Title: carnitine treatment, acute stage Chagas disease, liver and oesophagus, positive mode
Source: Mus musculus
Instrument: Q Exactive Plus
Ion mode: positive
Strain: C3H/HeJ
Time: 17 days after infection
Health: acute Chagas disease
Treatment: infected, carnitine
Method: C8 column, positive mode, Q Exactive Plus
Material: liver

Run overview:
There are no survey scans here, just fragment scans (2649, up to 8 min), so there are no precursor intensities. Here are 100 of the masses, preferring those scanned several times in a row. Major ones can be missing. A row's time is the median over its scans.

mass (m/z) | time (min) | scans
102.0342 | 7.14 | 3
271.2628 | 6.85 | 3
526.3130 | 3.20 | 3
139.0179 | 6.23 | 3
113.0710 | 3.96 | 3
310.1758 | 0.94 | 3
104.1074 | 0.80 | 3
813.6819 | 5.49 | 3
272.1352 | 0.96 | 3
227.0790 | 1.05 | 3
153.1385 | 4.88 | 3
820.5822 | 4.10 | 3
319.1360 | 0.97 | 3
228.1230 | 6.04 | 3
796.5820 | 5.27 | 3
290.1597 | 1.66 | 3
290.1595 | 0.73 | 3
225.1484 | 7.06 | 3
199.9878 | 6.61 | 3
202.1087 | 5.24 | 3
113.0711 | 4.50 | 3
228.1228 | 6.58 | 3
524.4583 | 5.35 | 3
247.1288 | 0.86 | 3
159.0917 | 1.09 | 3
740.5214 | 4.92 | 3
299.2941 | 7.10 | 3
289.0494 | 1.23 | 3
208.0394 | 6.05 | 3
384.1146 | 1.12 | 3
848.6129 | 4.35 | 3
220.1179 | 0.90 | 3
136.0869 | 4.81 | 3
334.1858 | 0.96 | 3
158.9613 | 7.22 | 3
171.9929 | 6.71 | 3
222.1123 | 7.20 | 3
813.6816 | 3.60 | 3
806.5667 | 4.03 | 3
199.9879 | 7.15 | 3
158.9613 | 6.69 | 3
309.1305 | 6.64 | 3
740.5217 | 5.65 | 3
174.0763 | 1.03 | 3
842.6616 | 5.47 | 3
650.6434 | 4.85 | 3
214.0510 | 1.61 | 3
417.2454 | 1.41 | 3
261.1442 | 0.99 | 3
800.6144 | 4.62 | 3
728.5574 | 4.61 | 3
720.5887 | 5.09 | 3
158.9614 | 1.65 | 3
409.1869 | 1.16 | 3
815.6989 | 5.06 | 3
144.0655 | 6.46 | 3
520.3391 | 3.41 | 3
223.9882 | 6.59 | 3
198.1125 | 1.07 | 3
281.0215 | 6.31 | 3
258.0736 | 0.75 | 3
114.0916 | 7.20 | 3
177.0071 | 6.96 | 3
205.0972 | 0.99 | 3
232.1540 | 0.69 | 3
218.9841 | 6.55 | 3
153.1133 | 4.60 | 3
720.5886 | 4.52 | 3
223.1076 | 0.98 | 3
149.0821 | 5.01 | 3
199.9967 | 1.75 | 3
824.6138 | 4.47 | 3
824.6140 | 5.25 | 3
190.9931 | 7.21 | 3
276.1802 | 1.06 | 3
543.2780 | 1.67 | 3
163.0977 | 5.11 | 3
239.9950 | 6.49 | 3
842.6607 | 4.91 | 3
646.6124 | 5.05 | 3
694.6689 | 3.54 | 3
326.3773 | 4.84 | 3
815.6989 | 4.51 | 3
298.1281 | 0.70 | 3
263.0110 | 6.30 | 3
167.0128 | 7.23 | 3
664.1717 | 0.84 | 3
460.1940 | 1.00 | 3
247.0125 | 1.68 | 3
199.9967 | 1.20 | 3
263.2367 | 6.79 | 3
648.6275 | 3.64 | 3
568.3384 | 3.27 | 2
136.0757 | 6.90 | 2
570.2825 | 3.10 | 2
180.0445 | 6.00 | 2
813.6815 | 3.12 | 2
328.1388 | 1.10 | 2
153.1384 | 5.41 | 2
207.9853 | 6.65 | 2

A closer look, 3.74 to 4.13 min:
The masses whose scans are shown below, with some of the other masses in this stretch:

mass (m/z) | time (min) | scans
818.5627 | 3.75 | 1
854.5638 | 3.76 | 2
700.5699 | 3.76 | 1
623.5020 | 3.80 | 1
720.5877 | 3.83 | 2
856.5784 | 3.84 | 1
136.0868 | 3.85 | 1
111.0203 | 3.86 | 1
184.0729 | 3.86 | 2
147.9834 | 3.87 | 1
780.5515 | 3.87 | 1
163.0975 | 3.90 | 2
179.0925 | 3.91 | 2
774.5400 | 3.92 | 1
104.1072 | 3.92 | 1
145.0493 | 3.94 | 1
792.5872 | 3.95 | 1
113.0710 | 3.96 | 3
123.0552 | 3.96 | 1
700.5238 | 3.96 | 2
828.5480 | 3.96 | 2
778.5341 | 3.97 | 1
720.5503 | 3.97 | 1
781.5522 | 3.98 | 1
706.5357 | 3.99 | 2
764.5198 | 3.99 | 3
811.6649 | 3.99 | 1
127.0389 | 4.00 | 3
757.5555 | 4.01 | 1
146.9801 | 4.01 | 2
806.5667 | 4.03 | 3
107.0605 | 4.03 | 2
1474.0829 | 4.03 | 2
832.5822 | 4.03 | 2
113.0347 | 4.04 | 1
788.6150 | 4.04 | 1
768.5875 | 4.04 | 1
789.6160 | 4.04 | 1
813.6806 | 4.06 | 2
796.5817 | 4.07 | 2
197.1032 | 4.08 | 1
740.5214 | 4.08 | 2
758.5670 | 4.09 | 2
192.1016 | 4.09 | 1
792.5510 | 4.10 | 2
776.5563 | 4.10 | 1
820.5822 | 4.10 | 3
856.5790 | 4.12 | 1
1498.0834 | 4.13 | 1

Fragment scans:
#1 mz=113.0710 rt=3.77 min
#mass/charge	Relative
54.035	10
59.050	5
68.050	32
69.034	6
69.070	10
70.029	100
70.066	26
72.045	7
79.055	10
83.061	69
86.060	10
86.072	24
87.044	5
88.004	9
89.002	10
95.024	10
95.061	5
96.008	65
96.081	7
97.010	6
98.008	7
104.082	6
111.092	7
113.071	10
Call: Likely formula C5H8N2O ([M+H]+, ion C5H9N2O+). (p = 0.85).
Peak assignments:
m/z 54.035 C3H4N+ (loss of C2H5NO)
m/z 59.050 C3H7O+ (loss of C2H2N2)
m/z 68.050 C4H6N+ (loss of CH3NO)
m/z 69.034 C4H5O+ (loss of CH4N2)
m/z 70.029 C3H4NO+ (loss of C2H5N)
m/z 70.066 C4H8N+ (loss of HNCO)
m/z 72.045 C3H6NO+ (loss of C2H3N)
m/z 83.061 C4H7N2+ (loss of CH2O)
m/z 86.060 C4H8NO+ (loss of HCN)
m/z 95.061 C5H7N2+ (loss of H2O)
m/z 113.071 C5H9N2O+ (precursor)

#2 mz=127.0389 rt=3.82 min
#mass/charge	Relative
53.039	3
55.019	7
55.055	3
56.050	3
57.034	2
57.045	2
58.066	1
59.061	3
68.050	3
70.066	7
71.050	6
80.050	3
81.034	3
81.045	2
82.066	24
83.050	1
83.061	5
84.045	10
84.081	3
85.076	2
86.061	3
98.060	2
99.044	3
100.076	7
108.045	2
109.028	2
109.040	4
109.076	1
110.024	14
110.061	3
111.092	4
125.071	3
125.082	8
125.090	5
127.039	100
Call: Precursor loses CO to 99.044, CH2O2 to 81.034, C2H2O3 to 53.039. Small ions: 99.044 C5H7O2+, 83.050 C5H7O+, 81.045 C4H5N2+, 81.034 C5H5O+, 71.050 C4H7O+, 57.045 C2H5N2+, 57.034 C3H5O+, 55.055 C4H7+, 55.019 C3H3O+, 53.039 C4H5+.

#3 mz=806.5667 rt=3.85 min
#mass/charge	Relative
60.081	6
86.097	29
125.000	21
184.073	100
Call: Fragments are those of a phosphatidylcholine. Mass fits PC 38:6, C46H80NO8P, as [M+H]+. Only the total of carbons and double bonds is known.
Peak assignments:
m/z 60.081 C3H10N+
m/z 86.097 C5H12N+
m/z 125.000 C2H6O4P+
m/z 184.073 C5H15NO4P+

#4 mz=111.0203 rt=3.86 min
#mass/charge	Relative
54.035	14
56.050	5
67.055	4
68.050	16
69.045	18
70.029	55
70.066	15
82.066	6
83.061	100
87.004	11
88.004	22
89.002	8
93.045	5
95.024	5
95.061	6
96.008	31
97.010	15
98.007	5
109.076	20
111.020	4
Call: Small ions: 96.008 C4H2NO2+, 95.024 C4H3N2O+.

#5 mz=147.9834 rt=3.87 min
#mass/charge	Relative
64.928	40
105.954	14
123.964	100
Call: Likely inorganic or metal-containing ion. (p = 0.80)

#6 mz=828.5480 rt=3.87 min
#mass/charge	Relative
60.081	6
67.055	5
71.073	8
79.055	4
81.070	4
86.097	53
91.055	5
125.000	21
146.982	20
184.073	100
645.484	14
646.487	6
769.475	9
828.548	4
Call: Comes out with scan 3, and together they fit one molecule, C46H80NO8P, as [M+H]+ there and [M+Na]+ here. So this ion is probably C46H80NNaO8P+.
Peak assignments:
m/z 60.081 C3H10N+
m/z 67.055 C5H7+
m/z 79.055 C6H7+
m/z 81.070 C6H9+
m/z 86.097 C5H12N+
m/z 91.055 C7H7+
m/z 146.982 C2H5NaO4P+
m/z 769.475 C43H71NaO8P+ (loss of C3H9N)
m/z 828.548 C46H80NNaO8P+ (precursor)

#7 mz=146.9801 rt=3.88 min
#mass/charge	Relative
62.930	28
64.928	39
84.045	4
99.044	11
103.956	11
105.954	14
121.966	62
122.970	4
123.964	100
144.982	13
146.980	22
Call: Likely inorganic or metal-containing ion. (p = 0.80)

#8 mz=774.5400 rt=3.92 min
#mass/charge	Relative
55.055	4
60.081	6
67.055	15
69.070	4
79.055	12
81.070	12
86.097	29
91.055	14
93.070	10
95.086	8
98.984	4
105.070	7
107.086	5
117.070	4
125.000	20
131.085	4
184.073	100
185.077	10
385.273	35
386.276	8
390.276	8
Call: Best ion formula, uncertain: C45H77NO7P+. (p = 0.89). Likely class: Glycerophospholipids. A better scan would help confirm this.
Peak assignments:
m/z 55.055 C4H7+
m/z 60.081 C3H10N+
m/z 67.055 C5H7+
m/z 69.070 C5H9+
m/z 79.055 C6H7+
m/z 81.070 C6H9+
m/z 86.097 C5H12N+
m/z 91.055 C7H7+
m/z 93.070 C7H9+
m/z 95.086 C7H11+
m/z 98.984 H4O4P+
m/z 105.070 C8H9+
m/z 107.086 C8H11+
m/z 117.070 C9H9+
m/z 125.000 C2H6O4P+
m/z 131.085 C10H11+
m/z 184.073 C5H15NO4P+
m/z 390.276 C20H41NO4P+

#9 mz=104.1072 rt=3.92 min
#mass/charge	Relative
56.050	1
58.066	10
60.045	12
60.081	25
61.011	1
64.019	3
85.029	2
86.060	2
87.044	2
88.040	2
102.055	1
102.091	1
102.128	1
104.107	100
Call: Best ion formula, uncertain: C5H14NO+. (p = 0.83).
Peak assignments:
m/z 56.050 C3H6N+
m/z 58.066 C3H8N+ (loss of C2H6O)
m/z 60.045 C2H6NO+ (loss of C3H8)
m/z 60.081 C3H10N+ (loss of C2H4O)
m/z 104.107 C5H14NO+ (precursor)

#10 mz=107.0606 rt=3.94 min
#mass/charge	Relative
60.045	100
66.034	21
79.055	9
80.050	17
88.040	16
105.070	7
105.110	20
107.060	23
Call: Composition C6H7N2+; not identified further. Possibly formed in the source. Some main peaks are unassigned, so the spectrum may be mixed.

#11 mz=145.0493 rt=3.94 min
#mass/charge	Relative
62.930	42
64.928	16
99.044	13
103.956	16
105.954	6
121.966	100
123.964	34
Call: Composition C6H9O4+; not identified further. Some main peaks are unassigned, so the spectrum may be mixed.

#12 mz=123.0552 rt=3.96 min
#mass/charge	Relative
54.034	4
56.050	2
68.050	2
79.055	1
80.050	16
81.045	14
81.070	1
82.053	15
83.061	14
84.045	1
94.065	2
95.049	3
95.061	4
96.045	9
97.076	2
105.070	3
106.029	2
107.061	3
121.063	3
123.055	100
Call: [M+H]+ of C6H6N2O, probably Nicotinamide, NC(=O)c1cccnc1. (p = 0.83). Likely class: Pyridines and derivatives.
Candidates for C6H6N2O [M+H]+, with the chance of each:
Nicotinamide, NC(=O)c1cccnc1 83%
something else 17%
Peak assignments:
m/z 54.034 C3H4N+ (loss of C3H3NO)
m/z 56.050 C3H6N+ (loss of C3HNO)
m/z 68.050 C4H6N+ (loss of C2HNO)
m/z 80.050 C5H6N+ (loss of HNCO)
m/z 81.045 C4H5N2+ (loss of C2H2O)
m/z 84.045 C4H6NO+ (loss of C2HN)
m/z 95.061 C5H7N2+ (loss of CO)
m/z 96.045 C5H6NO+ (loss of HCN)
m/z 106.029 C6H4NO+ (loss of NH3)
m/z 123.055 C6H7N2O+ (precursor)

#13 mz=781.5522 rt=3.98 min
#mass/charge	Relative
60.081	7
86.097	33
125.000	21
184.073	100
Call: Small ions: 86.097 C5H12N+, 60.081 C3H10N+.

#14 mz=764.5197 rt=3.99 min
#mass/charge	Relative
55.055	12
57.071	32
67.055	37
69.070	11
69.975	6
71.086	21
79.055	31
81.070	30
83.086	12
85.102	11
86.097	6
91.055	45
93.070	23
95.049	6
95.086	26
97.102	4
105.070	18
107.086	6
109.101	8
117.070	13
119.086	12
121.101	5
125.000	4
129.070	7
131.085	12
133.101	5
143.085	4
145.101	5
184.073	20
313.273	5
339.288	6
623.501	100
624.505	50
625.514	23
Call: Composition C43H75NO8P+; not identified further. (p = 1.00). Likely class: Glycerophospholipids.
Peak assignments:
m/z 55.055 C4H7+
m/z 57.071 C4H9+
m/z 67.055 C5H7+
m/z 69.070 C5H9+
m/z 71.086 C5H11+
m/z 79.055 C6H7+
m/z 81.070 C6H9+
m/z 83.086 C6H11+
m/z 85.102 C6H13+
m/z 86.097 C5H12N+
m/z 91.055 C7H7+
m/z 93.070 C7H9+
m/z 95.049 C6H7O+
m/z 95.086 C7H11+
m/z 97.102 C7H13+
m/z 105.070 C8H9+
m/z 107.086 C8H11+
m/z 109.101 C8H13+
m/z 117.070 C9H9+
m/z 119.086 C9H11+
m/z 121.101 C9H13+
m/z 125.000 C2H6O4P+
m/z 129.070 C10H9+
m/z 131.085 C10H11+
m/z 133.101 C10H13+
m/z 143.085 C11H11+
m/z 145.101 C11H13+
m/z 184.073 C5H15NO4P+
m/z 313.273 C19H37O3+
m/z 339.288 C21H39O3+

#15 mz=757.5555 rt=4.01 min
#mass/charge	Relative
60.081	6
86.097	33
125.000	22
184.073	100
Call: [M+H]+ of PC 34:3, C42H78NO8P. What was isolated is the M+1 isotope of that ion. (p = 0.92)

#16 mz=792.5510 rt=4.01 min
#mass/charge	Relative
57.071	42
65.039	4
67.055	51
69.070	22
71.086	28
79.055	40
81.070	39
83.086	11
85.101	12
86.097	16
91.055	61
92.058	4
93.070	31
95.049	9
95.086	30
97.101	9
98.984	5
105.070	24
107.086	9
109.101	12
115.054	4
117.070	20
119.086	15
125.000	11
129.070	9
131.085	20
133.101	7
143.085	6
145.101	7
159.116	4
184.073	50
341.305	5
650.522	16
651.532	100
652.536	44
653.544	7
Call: Best ion formula, uncertain: C45H79NO8P+. (p = 0.88). Likely class: Glycerophospholipids.
Peak assignments:
m/z 57.071 C4H9+
m/z 65.039 C5H5+
m/z 67.055 C5H7+
m/z 69.070 C5H9+
m/z 71.086 C5H11+
m/z 79.055 C6H7+
m/z 81.070 C6H9+
m/z 83.086 C6H11+
m/z 85.101 C6H13+
m/z 86.097 C5H12N+
m/z 91.055 C7H7+
m/z 93.070 C7H9+
m/z 95.049 C6H7O+
m/z 95.086 C7H11+
m/z 97.101 C7H13+
m/z 98.984 H4O4P+
m/z 105.070 C8H9+
m/z 107.086 C8H11+
m/z 109.101 C8H13+
m/z 115.054 C9H7+
m/z 117.070 C9H9+
m/z 119.086 C9H11+
m/z 125.000 C2H6O4P+
m/z 129.070 C10H9+
m/z 131.085 C10H11+
m/z 133.101 C10H13+
m/z 143.085 C11H11+
m/z 145.101 C11H13+
m/z 159.116 C12H15+
m/z 184.073 C5H15NO4P+
m/z 341.305 C21H41O3+

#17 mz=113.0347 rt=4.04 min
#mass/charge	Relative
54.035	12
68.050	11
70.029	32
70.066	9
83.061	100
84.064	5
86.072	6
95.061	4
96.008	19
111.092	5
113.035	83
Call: Likely formula C4H4N2O2 ([M+H]+, ion C4H5N2O2+).

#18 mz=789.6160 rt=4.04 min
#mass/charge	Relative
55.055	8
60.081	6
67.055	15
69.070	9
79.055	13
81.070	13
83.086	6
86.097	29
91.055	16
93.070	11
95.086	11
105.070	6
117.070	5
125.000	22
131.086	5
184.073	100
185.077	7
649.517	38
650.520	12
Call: Probably PC 36:1, C44H86NO8P, as [M+H]+. What was isolated is the M+1 isotope of that ion. (p = 0.75)

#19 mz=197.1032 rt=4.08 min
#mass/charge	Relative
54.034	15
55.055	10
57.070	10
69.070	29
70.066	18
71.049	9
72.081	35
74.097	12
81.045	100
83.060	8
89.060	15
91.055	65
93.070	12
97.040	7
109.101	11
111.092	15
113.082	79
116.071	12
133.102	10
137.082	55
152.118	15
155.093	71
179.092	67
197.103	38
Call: Best ion formula, uncertain: C8H13N4O2+. (p = 0.69).
Peak assignments:
m/z 54.034 C3H4N+
m/z 55.055 C4H7+
m/z 57.070 C4H9+
m/z 69.070 C5H9+
m/z 70.066 C4H8N+
m/z 71.049 C4H7O+
m/z 72.081 C4H10N+
m/z 81.045 C4H5N2+
m/z 83.060 C4H7N2+
m/z 97.040 C4H5N2O+
m/z 111.092 C6H11N2+ (loss of C2H2N2O2)
m/z 113.082 C4H9N4+ (loss of C4H4O2)
m/z 116.071 C5H10NO2+ (loss of C3H3N3)
m/z 137.082 C6H9N4+ (loss of C2H4O2)
m/z 155.093 C6H11N4O+ (loss of C2H2O)
m/z 179.092 C8H11N4O+ (loss of H2O)
m/z 197.103 C8H13N4O2+ (precursor)

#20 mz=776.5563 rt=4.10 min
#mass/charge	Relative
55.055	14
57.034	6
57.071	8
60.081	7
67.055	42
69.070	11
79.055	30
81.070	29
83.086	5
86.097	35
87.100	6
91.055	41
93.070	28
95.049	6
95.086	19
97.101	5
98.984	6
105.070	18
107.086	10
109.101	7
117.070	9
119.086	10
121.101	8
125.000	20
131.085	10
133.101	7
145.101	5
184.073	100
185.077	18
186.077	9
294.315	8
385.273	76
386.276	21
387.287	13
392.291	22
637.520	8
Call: Best ion formula, uncertain: C45H79NO7P+. (p = 0.85). Likely class: Glycerophospholipids.
Peak assignments:
m/z 55.055 C4H7+
m/z 57.034 C3H5O+
m/z 57.071 C4H9+
m/z 60.081 C3H10N+
m/z 67.055 C5H7+
m/z 69.070 C5H9+
m/z 79.055 C6H7+
m/z 81.070 C6H9+
m/z 83.086 C6H11+
m/z 86.097 C5H12N+
m/z 91.055 C7H7+
m/z 93.070 C7H9+
m/z 95.049 C6H7O+
m/z 95.086 C7H11+
m/z 97.101 C7H13+
m/z 98.984 H4O4P+
m/z 105.070 C8H9+
m/z 107.086 C8H11+
m/z 109.101 C8H13+
m/z 117.070 C9H9+
m/z 119.086 C9H11+
m/z 121.101 C9H13+
m/z 125.000 C2H6O4P+
m/z 131.085 C10H11+
m/z 133.101 C10H13+
m/z 145.101 C11H13+
m/z 184.073 C5H15NO4P+
m/z 294.315 C20H40N+
m/z 392.291 C20H43NO4P+

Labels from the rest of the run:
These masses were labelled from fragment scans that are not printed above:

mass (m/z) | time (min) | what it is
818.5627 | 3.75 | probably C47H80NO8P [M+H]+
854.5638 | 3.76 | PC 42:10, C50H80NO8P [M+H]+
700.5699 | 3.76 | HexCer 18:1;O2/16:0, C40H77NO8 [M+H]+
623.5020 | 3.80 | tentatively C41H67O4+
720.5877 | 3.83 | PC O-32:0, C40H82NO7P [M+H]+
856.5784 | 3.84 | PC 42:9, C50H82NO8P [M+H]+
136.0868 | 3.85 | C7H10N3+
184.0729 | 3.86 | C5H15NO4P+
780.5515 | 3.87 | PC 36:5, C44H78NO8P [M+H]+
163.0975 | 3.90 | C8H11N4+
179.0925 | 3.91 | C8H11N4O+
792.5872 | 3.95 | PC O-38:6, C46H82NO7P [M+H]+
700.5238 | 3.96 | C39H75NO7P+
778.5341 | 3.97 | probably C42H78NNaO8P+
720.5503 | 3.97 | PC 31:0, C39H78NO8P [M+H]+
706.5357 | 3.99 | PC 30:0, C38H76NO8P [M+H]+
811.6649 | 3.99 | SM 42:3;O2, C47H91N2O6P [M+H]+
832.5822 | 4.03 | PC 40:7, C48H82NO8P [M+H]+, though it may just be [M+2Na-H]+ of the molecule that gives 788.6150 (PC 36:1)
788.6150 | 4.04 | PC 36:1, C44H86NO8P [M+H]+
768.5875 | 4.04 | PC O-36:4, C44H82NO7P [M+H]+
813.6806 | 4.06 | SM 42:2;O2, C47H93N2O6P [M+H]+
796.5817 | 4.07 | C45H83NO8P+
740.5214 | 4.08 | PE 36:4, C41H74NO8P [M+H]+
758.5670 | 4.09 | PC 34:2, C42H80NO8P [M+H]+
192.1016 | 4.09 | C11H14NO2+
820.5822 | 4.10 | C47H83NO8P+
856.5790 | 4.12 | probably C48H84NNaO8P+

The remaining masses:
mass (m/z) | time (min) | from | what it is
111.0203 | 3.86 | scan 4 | unknown
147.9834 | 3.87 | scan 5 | probably an inorganic or metal-containing ion
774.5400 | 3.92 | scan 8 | tentatively C45H77NO7P+
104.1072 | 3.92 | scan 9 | tentatively C5H14NO+
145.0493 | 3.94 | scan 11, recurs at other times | probably C6H9O4+ (the spectrum may be mixed) (perhaps background, or a peak's tail)
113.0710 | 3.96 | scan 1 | probably C5H8N2O [M+H]+
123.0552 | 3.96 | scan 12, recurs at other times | likely Nicotinamide, C6H6N2O [M+H]+ (perhaps background, or a peak's tail)
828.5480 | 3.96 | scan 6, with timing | probably [M+Na]+ of the molecule that gives 806.5667 (PC 38:6)
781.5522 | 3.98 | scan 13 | unknown
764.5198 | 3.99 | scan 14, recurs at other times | C43H75NO8P+ (perhaps background, or a peak's tail)
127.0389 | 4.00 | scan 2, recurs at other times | unknown (perhaps background, or a peak's tail)
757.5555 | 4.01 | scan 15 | perhaps an isotope peak of C42H79NO8P+
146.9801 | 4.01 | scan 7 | probably an inorganic or metal-containing ion
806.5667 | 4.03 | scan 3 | PC 38:6, C46H80NO8P [M+H]+
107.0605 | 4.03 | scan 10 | probably C6H7N2+ (the spectrum may be mixed)
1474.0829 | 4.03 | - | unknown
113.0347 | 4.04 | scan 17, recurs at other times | probably C4H4N2O2 [M+H]+ (perhaps background, or a peak's tail)
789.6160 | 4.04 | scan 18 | perhaps an isotope peak of C44H87NO8P+
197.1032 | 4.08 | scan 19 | tentatively C8H13N4O2+
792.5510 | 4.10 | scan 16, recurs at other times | tentatively C45H79NO8P+ (perhaps background, or a peak's tail)
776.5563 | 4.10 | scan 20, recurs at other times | tentatively C45H79NO7P+ (perhaps background, or a peak's tail)
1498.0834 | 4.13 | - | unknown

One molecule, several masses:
- At 4.03 min, 2 masses probably come from one molecule, PC 38:6 (C46H80NO8P): 806.5667 [M+H]+ and 828.5480 [M+Na]+.